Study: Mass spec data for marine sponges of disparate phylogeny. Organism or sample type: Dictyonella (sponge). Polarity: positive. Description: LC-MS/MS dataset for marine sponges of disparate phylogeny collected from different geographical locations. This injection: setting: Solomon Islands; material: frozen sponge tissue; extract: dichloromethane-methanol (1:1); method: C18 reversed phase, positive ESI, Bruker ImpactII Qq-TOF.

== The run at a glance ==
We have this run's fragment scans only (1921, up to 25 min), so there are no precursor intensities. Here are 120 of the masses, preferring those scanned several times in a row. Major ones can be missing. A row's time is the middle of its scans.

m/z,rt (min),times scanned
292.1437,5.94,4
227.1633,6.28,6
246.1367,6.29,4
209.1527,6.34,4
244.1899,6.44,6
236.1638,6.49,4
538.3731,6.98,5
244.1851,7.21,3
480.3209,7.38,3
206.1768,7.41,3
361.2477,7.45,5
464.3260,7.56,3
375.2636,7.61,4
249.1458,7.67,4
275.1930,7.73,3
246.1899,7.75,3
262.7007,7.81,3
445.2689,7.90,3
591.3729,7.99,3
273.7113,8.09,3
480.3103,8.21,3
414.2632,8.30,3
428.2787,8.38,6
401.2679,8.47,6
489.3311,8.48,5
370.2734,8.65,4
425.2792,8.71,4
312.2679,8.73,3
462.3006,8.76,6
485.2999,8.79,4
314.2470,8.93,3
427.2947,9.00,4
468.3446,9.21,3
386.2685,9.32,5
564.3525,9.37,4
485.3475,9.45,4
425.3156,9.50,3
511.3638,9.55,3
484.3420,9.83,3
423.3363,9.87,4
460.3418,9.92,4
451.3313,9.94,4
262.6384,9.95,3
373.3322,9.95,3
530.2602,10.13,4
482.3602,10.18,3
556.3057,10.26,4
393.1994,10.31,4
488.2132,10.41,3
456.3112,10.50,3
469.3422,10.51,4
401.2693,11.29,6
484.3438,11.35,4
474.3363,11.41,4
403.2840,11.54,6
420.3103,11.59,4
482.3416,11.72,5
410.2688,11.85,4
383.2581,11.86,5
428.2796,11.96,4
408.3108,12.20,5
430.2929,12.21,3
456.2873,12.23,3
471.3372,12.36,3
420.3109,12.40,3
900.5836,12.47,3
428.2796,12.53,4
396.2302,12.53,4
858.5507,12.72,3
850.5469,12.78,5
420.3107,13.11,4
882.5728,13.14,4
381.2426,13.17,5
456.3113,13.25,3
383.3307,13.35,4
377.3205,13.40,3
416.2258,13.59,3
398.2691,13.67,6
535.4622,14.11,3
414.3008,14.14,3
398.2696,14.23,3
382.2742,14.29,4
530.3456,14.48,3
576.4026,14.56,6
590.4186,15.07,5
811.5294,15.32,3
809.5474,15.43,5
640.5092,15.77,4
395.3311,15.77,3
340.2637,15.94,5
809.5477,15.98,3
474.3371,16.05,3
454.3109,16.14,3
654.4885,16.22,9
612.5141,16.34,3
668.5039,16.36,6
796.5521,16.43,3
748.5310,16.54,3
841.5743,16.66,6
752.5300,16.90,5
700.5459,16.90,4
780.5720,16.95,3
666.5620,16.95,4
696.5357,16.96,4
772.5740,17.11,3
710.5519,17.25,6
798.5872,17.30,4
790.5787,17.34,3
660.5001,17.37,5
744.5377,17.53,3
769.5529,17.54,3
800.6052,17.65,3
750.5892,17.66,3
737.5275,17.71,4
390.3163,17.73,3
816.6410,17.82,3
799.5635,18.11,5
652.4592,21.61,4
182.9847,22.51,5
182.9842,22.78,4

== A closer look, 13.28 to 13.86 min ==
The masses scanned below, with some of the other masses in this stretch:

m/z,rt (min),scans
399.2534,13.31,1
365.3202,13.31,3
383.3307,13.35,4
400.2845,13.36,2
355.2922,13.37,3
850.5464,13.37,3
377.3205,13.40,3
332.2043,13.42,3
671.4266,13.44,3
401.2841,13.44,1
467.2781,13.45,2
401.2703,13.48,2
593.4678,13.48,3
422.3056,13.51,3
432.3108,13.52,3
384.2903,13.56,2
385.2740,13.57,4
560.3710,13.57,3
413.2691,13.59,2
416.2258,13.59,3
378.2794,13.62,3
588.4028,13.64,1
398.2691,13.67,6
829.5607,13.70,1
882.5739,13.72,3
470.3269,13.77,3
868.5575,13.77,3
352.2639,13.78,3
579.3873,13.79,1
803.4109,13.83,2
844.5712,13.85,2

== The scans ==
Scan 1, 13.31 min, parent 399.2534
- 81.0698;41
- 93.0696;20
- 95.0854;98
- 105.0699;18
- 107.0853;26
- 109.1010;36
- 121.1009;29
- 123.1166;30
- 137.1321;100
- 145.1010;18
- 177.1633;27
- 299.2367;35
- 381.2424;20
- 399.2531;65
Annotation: Ion formula C25H35O4+; adduct and structure open. Estimated probability 1.00.
Peak formulas, by exact mass:
- 399.2531 C25H35O4+ precursor
- 381.2424 C25H33O3+ loss of H2O
- 299.2367 C21H31O+
- 177.1633 C13H21+
- 145.1010 C11H13+
- 109.1010 C8H13+
- 107.0853 C8H11+
- 105.0699 C8H9+
- 95.0854 C7H11+
- 93.0696 C7H9+
- 81.0698 C6H9+
Chance of each structure:
- manoalide, CC(=CCCC1=CCC(C2=CC(=O)OC2O)OC1O)CCC1=C(C)CCCC1(C)C as [M+H-H2O]+ (17%)
- CC(=CCCC(C=O)=CCC(O)C1=CC(=O)OC1O)CCC1=C(C)CCCC1(C)C as [M+H-H2O]+ (4%)
- CC(=CCCC1=CCC2OC1OC1OC(=O)C=C21)CCC1=C(C)CCCC1(C)C as [M+H]+ (4%)
- CC(C)=CCCC(C)=CCCC(C)=CCCC1=CCC2OC1OC1OC(=O)C=C21 as [M+H]+ (3%)
- other (72%)

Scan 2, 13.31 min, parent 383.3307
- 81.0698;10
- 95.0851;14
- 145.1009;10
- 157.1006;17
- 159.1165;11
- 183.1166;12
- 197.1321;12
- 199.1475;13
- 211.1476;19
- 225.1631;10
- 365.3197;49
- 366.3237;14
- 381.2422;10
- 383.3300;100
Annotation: Ion formula C27H43O+; adduct and structure open. Estimated probability 1.00.
Peak formulas, by exact mass:
- 383.3300 C27H43O+ precursor
- 365.3197 C27H41+ loss of H2O
- 225.1631 C17H21+
- 211.1476 C16H19+
- 199.1475 C15H19+
- 197.1321 C15H17+
- 183.1166 C14H15+
- 159.1165 C12H15+
- 157.1006 C12H13+
- 145.1009 C11H13+
- 95.0851 C7H11+
- 81.0698 C6H9+
Chance of each structure:
- CC(C)CCCC(C)C1CC=C2C3=C(CCC21C)C1(C)CCC(O)CC1=CC3 as [M+H]+ (8%)
- CC(C)CCCC(C)C1CCC2C3C(O)C=C4CC(O)CCC4(C)C3CC(O)C12C as [M+H-2H2O]+ (6%)
- other (86%)

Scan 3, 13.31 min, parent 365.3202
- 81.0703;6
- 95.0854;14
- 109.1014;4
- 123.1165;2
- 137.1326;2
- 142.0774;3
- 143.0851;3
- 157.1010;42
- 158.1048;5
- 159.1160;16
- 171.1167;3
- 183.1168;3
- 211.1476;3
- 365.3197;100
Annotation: Best ion formula, uncertain: C27H41+. Estimated probability 0.78.
Peak formulas, by exact mass:
- 365.3197 C27H41+ precursor
- 211.1476 C16H19+
- 183.1168 C14H15+
- 171.1167 C13H15+
- 159.1160 C12H15+
- 157.1010 C12H13+
- 143.0851 C11H11+
- 109.1014 C8H13+
- 95.0854 C7H11+
- 81.0703 C6H9+

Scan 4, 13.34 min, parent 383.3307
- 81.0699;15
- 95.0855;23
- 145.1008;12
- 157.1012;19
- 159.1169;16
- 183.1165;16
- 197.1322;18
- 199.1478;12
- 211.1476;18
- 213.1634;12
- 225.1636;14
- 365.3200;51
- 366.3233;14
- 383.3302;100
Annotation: Ion formula C27H43O+; adduct and structure open. Estimated probability 1.00.
Peak formulas, by exact mass:
- 383.3302 C27H43O+ precursor
- 365.3200 C27H41+ loss of H2O
- 225.1636 C17H21+
- 213.1634 C16H21+
- 211.1476 C16H19+
- 199.1478 C15H19+
- 197.1322 C15H17+
- 183.1165 C14H15+
- 159.1169 C12H15+
- 157.1012 C12H13+
- 145.1008 C11H13+
- 95.0855 C7H11+
- 81.0699 C6H9+

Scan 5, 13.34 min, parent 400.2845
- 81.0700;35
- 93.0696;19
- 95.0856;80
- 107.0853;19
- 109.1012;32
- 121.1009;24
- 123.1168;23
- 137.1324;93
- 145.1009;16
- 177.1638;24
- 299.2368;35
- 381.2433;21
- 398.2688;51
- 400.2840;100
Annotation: Best ion formula, uncertain: C25H38NO3+. Estimated probability 0.87.
Peak formulas, by exact mass:
- 400.2840 C25H38NO3+ precursor
- 299.2368 C21H31O+
- 177.1638 C13H21+
- 145.1009 C11H13+
- 109.1012 C8H13+
- 107.0853 C8H11+
- 95.0856 C7H11+
- 93.0696 C7H9+
- 81.0700 C6H9+

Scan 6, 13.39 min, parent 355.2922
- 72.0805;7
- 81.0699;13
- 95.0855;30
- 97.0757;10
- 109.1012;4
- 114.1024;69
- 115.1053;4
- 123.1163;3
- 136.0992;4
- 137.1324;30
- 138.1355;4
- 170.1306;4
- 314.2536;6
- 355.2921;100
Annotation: By mass alone: 109.1012 C8H13+, 97.0757 C5H9N2+, 95.0855 C7H11+, 81.0699 C6H9+, 72.0805 C4H10N+.

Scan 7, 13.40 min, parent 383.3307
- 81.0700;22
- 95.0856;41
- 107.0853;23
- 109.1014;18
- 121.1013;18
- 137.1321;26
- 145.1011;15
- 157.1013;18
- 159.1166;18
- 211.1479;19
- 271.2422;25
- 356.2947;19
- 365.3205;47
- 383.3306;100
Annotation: Ion formula C27H43O+; adduct and structure open. Estimated probability 1.00.
Peak formulas, by exact mass:
- 383.3306 C27H43O+ precursor
- 365.3205 C27H41+ loss of H2O
- 271.2422 C20H31+
- 211.1479 C16H19+
- 159.1166 C12H15+
- 157.1013 C12H13+
- 145.1011 C11H13+
- 109.1014 C8H13+
- 107.0853 C8H11+
- 95.0856 C7H11+
- 81.0700 C6H9+
Chance of each structure for C27H44O2 [M+H-H2O]+:
- CC1=C(C=CC2=C3CCC(C(C)CCCC(C)C)C3(C)CCC2)CC(O)CC1O (6%)
- CC(C)CCCC(C)C1CC=C2C(=CC=C3CC(O)CCC3(C)O)CCCC21C (5%)
- C=C1CCC(O)CC1=CC=C1C(O)CCC2(C)C1CCC2C(C)CCCC(C)C (5%)
- other (84%)

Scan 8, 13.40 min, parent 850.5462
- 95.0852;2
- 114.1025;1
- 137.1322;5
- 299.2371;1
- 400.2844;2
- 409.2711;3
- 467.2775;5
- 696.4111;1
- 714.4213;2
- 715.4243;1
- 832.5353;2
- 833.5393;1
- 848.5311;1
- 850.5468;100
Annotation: Losses from the precursor: H2O to 832.5353. By mass alone: 95.0852 C7H11+.

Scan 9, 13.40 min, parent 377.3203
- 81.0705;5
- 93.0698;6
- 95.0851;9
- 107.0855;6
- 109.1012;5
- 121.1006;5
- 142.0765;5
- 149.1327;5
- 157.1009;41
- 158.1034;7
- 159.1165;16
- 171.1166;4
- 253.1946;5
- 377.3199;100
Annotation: Ion formula C28H41+; adduct and structure open. Estimated probability 0.92.
Peak formulas, by exact mass:
- 377.3199 C28H41+ precursor
- 253.1946 C19H25+
- 171.1166 C13H15+
- 159.1165 C12H15+
- 157.1009 C12H13+
- 149.1327 C11H17+
- 109.1012 C8H13+
- 107.0855 C8H11+
- 95.0851 C7H11+
- 93.0698 C7H9+
- 81.0705 C6H9+

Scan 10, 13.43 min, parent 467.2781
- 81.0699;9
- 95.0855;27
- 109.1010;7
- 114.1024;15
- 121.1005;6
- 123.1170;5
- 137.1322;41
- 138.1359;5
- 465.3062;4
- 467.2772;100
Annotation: By mass alone: 109.1010 C8H13+, 95.0855 C7H11+, 81.0699 C6H9+.

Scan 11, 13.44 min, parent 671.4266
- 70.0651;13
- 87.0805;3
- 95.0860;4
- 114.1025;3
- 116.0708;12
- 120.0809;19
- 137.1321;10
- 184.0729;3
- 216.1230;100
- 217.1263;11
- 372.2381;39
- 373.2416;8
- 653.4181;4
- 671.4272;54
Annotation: By mass alone: 120.0809 C8H10N+, 116.0708 C5H10NO2+, 70.0651 C4H8N+.

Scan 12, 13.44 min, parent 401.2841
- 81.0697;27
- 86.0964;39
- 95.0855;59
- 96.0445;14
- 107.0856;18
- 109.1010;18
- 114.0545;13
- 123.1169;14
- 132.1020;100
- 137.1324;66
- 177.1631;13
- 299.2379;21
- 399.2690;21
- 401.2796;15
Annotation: By mass alone: 109.1010 C8H13+, 107.0856 C8H11+, 95.0855 C7H11+, 86.0964 C5H12N+, 81.0697 C6H9+. Tentative formulas, best first: C21H41N2O3S+ 0.09.

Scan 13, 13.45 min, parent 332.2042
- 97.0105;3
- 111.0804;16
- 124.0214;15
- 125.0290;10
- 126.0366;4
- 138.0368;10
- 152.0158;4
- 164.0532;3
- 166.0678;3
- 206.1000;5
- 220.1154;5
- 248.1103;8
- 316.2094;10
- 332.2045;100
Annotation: Best ion formula, uncertain: C20H30NOS+. Estimated probability 0.58.
Peak formulas, by exact mass:
- 332.2045 C20H30NOS+ precursor
- 248.1103 C14H18NOS+ loss of C6H12
- 220.1154 C13H18NS+
- 206.1000 C12H16NS+
- 166.0678 C9H12NS+
- 164.0532 C9H10NS+
- 152.0158 C7H6NOS+
- 138.0368 C7H8NS+
- 126.0366 C6H8NS+
- 124.0214 C6H6NS+
- 111.0804 C7H11O+
- 97.0105 C5H5S+

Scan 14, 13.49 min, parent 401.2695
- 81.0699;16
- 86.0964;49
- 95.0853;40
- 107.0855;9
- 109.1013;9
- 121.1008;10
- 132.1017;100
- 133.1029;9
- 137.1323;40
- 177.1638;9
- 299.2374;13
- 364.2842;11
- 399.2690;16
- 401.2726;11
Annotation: By mass alone: 109.1013 C8H13+, 107.0855 C8H11+, 95.0853 C7H11+, 86.0964 C5H12N+, 81.0699 C6H9+.

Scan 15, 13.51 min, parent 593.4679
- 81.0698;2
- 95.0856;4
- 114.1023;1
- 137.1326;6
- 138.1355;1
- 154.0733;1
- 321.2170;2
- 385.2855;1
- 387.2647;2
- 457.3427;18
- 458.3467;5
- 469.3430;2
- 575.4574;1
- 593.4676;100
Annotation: Tentative formulas, best first: C38H61N2O3+ 0.76. Top candidate: [M+H]+ of C38H60N2O3. Under C38H61N2O3+: assigned product ions: 575.4574 C38H59N2O2+, 469.3430 C29H45N2O3+, 457.3427 C28H45N2O3+, 387.2647 C23H35N2O3+, 385.2855 C24H37N2O2+, 321.2170 C18H29N2O3+, 95.0856 C7H11+, 81.0698 C6H9+.

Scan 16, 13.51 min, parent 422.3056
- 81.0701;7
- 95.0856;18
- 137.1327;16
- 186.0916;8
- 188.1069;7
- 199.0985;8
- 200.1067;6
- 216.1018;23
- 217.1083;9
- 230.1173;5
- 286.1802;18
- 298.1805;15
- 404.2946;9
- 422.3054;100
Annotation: Best ion formula, uncertain: C28H40NO2+. Estimated probability 0.79.
Peak formulas, by exact mass:
- 422.3054 C28H40NO2+ precursor
- 404.2946 C28H38NO+ loss of H2O
- 298.1805 C19H24NO2+
- 286.1802 C18H24NO2+
- 230.1173 C14H16NO2+
- 216.1018 C13H14NO2+
- 200.1067 C13H14NO+
- 188.1069 C12H14NO+
- 186.0916 C12H12NO+
- 95.0856 C7H11+
- 81.0701 C6H9+

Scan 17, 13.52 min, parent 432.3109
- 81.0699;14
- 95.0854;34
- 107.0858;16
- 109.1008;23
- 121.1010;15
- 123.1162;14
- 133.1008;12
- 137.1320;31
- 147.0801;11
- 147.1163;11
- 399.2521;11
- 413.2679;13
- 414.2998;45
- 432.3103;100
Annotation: Ion formula C26H42NO4+; adduct and structure open. Estimated probability 0.97.
Peak formulas, by exact mass:
- 432.3103 C26H42NO4+ precursor
- 414.2998 C26H40NO3+ loss of H2O
- 147.1163 C11H15+
- 147.0801 C10H11O+
- 133.1008 C10H13+
- 109.1008 C8H13+
- 107.0858 C8H11+
- 95.0854 C7H11+
- 81.0699 C6H9+

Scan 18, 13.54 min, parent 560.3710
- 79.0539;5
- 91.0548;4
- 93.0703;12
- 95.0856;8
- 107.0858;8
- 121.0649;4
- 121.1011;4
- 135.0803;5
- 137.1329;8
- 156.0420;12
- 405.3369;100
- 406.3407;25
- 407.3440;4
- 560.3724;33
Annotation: By mass alone: 107.0858 C8H11+, 95.0856 C7H11+, 93.0703 C7H9+. Tentative formulas, best first: C29H55NO7P+ 0.41.

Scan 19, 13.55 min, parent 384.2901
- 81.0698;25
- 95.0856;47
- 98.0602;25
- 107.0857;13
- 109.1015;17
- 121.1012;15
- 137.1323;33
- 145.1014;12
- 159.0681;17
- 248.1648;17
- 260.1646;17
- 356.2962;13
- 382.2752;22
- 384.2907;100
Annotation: Ion C25H38NO2+, likely [M+H]+ of C25H37NO2; structure open. Estimated probability 0.82.
Peak formulas, by exact mass:
- 384.2907 C25H38NO2+ precursor
- 356.2962 C24H38NO+ loss of CO
- 260.1646 C16H22NO2+
- 248.1648 C15H22NO2+
- 145.1014 C11H13+
- 109.1015 C8H13+
- 107.0857 C8H11+
- 98.0602 C5H8NO+
- 95.0856 C7H11+
- 81.0698 C6H9+

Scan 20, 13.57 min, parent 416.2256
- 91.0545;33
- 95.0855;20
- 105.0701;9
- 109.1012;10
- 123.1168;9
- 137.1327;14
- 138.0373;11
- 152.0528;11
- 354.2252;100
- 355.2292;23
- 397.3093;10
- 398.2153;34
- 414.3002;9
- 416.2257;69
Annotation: Ion C24H34NO3S+, likely [M+H]+ of C24H33NO3S; structure open. Estimated probability 0.90.
Peak formulas, by exact mass:
- 416.2257 C24H34NO3S+ precursor
- 398.2153 C24H32NO2S+ loss of H2O
- 354.2252 C23H32NS+ loss of CH2O3
- 152.0528 C8H10NS+
- 138.0373 C7H8NS+
- 109.1012 C8H13+
- 105.0701 C8H9+
- 95.0855 C7H11+
- 91.0545 C7H7+

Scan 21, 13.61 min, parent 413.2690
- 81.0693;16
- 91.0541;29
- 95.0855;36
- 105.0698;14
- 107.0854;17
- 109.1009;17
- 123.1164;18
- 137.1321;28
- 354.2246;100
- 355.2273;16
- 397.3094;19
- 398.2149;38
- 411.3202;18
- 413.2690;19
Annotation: By mass alone: 109.1009 C8H13+, 107.0854 C8H11+, 105.0698 C8H9+, 95.0855 C7H11+, 91.0541 C7H7+.

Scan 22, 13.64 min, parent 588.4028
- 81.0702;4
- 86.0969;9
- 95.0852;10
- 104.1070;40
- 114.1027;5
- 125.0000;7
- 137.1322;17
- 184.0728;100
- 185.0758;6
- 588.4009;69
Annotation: [M+H]+ of LPC 23:3, C31H58NO7P (rule-based lipid annotation).
Peak formulas, by exact mass:
- 588.4009 C31H59NO7P+ precursor
- 184.0728 C5H15NO4P+
- 125.0000 C2H6O4P+
- 104.1070 C5H14NO+
- 95.0852 C7H11+
- 86.0969 C5H12N+
- 81.0702 C6H9+

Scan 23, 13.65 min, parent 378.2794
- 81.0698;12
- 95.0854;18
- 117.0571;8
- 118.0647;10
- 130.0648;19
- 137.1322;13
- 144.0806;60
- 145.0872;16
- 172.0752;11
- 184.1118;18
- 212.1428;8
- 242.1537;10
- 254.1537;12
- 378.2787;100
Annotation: Ion C26H36NO+, likely [M+H]+ of C26H35NO; structure open. Estimated probability 0.83.
Peak formulas, by exact mass:
- 378.2787 C26H36NO+ precursor
- 254.1537 C17H20NO+
- 242.1537 C16H20NO+
- 212.1428 C15H18N+
- 184.1118 C13H14N+
- 172.0752 C11H10NO+
- 144.0806 C10H10N+
- 130.0648 C9H8N+
- 118.0647 C8H8N+
- 95.0854 C7H11+
- 81.0698 C6H9+

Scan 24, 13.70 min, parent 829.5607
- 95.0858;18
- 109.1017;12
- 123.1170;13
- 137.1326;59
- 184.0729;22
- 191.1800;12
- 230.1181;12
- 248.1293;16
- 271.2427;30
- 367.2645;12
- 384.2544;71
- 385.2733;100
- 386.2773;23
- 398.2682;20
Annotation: By mass alone: 109.1017 C8H13+, 95.0858 C7H11+.

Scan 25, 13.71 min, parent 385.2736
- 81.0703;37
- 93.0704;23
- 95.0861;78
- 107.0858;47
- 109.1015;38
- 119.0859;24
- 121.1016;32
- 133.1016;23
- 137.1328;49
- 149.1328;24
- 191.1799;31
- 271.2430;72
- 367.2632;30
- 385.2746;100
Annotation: Ion formula C25H37O3+; adduct and structure open. Estimated probability 1.00.
Peak formulas, by exact mass:
- 385.2746 C25H37O3+ precursor
- 367.2632 C25H35O2+ loss of H2O
- 271.2430 C20H31+
- 191.1799 C14H23+
- 149.1328 C11H17+
- 133.1016 C10H13+
- 119.0859 C9H11+
- 109.1015 C8H13+
- 107.0858 C8H11+
- 95.0861 C7H11+
- 93.0704 C7H9+
- 81.0703 C6H9+

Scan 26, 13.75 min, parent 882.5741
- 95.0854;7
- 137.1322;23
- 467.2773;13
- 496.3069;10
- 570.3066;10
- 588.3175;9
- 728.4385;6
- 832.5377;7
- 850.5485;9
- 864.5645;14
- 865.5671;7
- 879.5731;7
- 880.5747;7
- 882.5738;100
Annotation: Losses from the precursor: H2O to 864.5645, CH4O to 850.5485. By mass alone: 95.0854 C7H11+.

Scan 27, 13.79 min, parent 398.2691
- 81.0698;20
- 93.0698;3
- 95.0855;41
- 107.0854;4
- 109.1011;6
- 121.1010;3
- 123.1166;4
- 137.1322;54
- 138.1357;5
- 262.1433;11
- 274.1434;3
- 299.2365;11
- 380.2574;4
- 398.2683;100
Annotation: Ion C25H36NO3+, likely [M+H]+ of C25H35NO3; structure open. Estimated probability 0.77.
Peak formulas, by exact mass:
- 398.2683 C25H36NO3+ precursor
- 380.2574 C25H34NO2+ loss of H2O
- 299.2365 C21H31O+ loss of C4H5NO2
- 274.1434 C16H20NO3+
- 262.1433 C15H20NO3+
- 109.1011 C8H13+
- 107.0854 C8H11+
- 95.0855 C7H11+
- 93.0698 C7H9+
- 81.0698 C6H9+

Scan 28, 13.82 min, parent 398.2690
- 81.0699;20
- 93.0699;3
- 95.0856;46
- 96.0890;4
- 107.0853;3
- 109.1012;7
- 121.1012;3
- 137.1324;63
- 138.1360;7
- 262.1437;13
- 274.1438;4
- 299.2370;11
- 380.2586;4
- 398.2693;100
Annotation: Ion C25H36NO3+, likely [M+H]+ of C25H35NO3; structure open. Estimated probability 0.77.
Peak formulas, by exact mass:
- 398.2693 C25H36NO3+ precursor
- 380.2586 C25H34NO2+ loss of H2O
- 299.2370 C21H31O+ loss of C4H5NO2
- 274.1438 C16H20NO3+
- 262.1437 C15H20NO3+
- 109.1012 C8H13+
- 107.0853 C8H11+
- 95.0856 C7H11+
- 93.0699 C7H9+
- 81.0699 C6H9+

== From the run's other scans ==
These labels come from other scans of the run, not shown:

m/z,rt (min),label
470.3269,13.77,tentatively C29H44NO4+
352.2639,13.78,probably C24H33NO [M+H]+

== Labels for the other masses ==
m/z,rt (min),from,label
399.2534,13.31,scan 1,C25H35O4+
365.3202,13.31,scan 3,tentatively C27H41+
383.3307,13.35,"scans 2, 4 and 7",C27H43O+
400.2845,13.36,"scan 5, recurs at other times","tentatively C25H38NO3+ (perhaps background, or a peak's tail)"
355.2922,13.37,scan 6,unknown
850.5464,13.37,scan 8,unknown
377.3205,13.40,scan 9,C28H41+
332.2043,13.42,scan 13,tentatively C20H30NOS+
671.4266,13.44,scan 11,unknown
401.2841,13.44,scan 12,unknown
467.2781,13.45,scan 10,unknown
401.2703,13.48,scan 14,unknown
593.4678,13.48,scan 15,unknown
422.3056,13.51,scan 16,tentatively C28H40NO2+
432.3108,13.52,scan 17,C26H42NO4+
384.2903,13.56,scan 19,probably C25H37NO2 [M+H]+
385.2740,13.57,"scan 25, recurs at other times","C25H37O3+ (perhaps background, or a peak's tail)"
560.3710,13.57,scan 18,unknown
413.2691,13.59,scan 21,unknown
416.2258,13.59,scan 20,probably C24H33NO3S [M+H]+
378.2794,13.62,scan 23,probably C26H35NO [M+H]+
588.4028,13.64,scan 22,"LPC 23:3, C31H58NO7P [M+H]+"
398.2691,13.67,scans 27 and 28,probably C25H35NO3 [M+H]+
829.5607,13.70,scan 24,unknown
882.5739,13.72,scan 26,unknown
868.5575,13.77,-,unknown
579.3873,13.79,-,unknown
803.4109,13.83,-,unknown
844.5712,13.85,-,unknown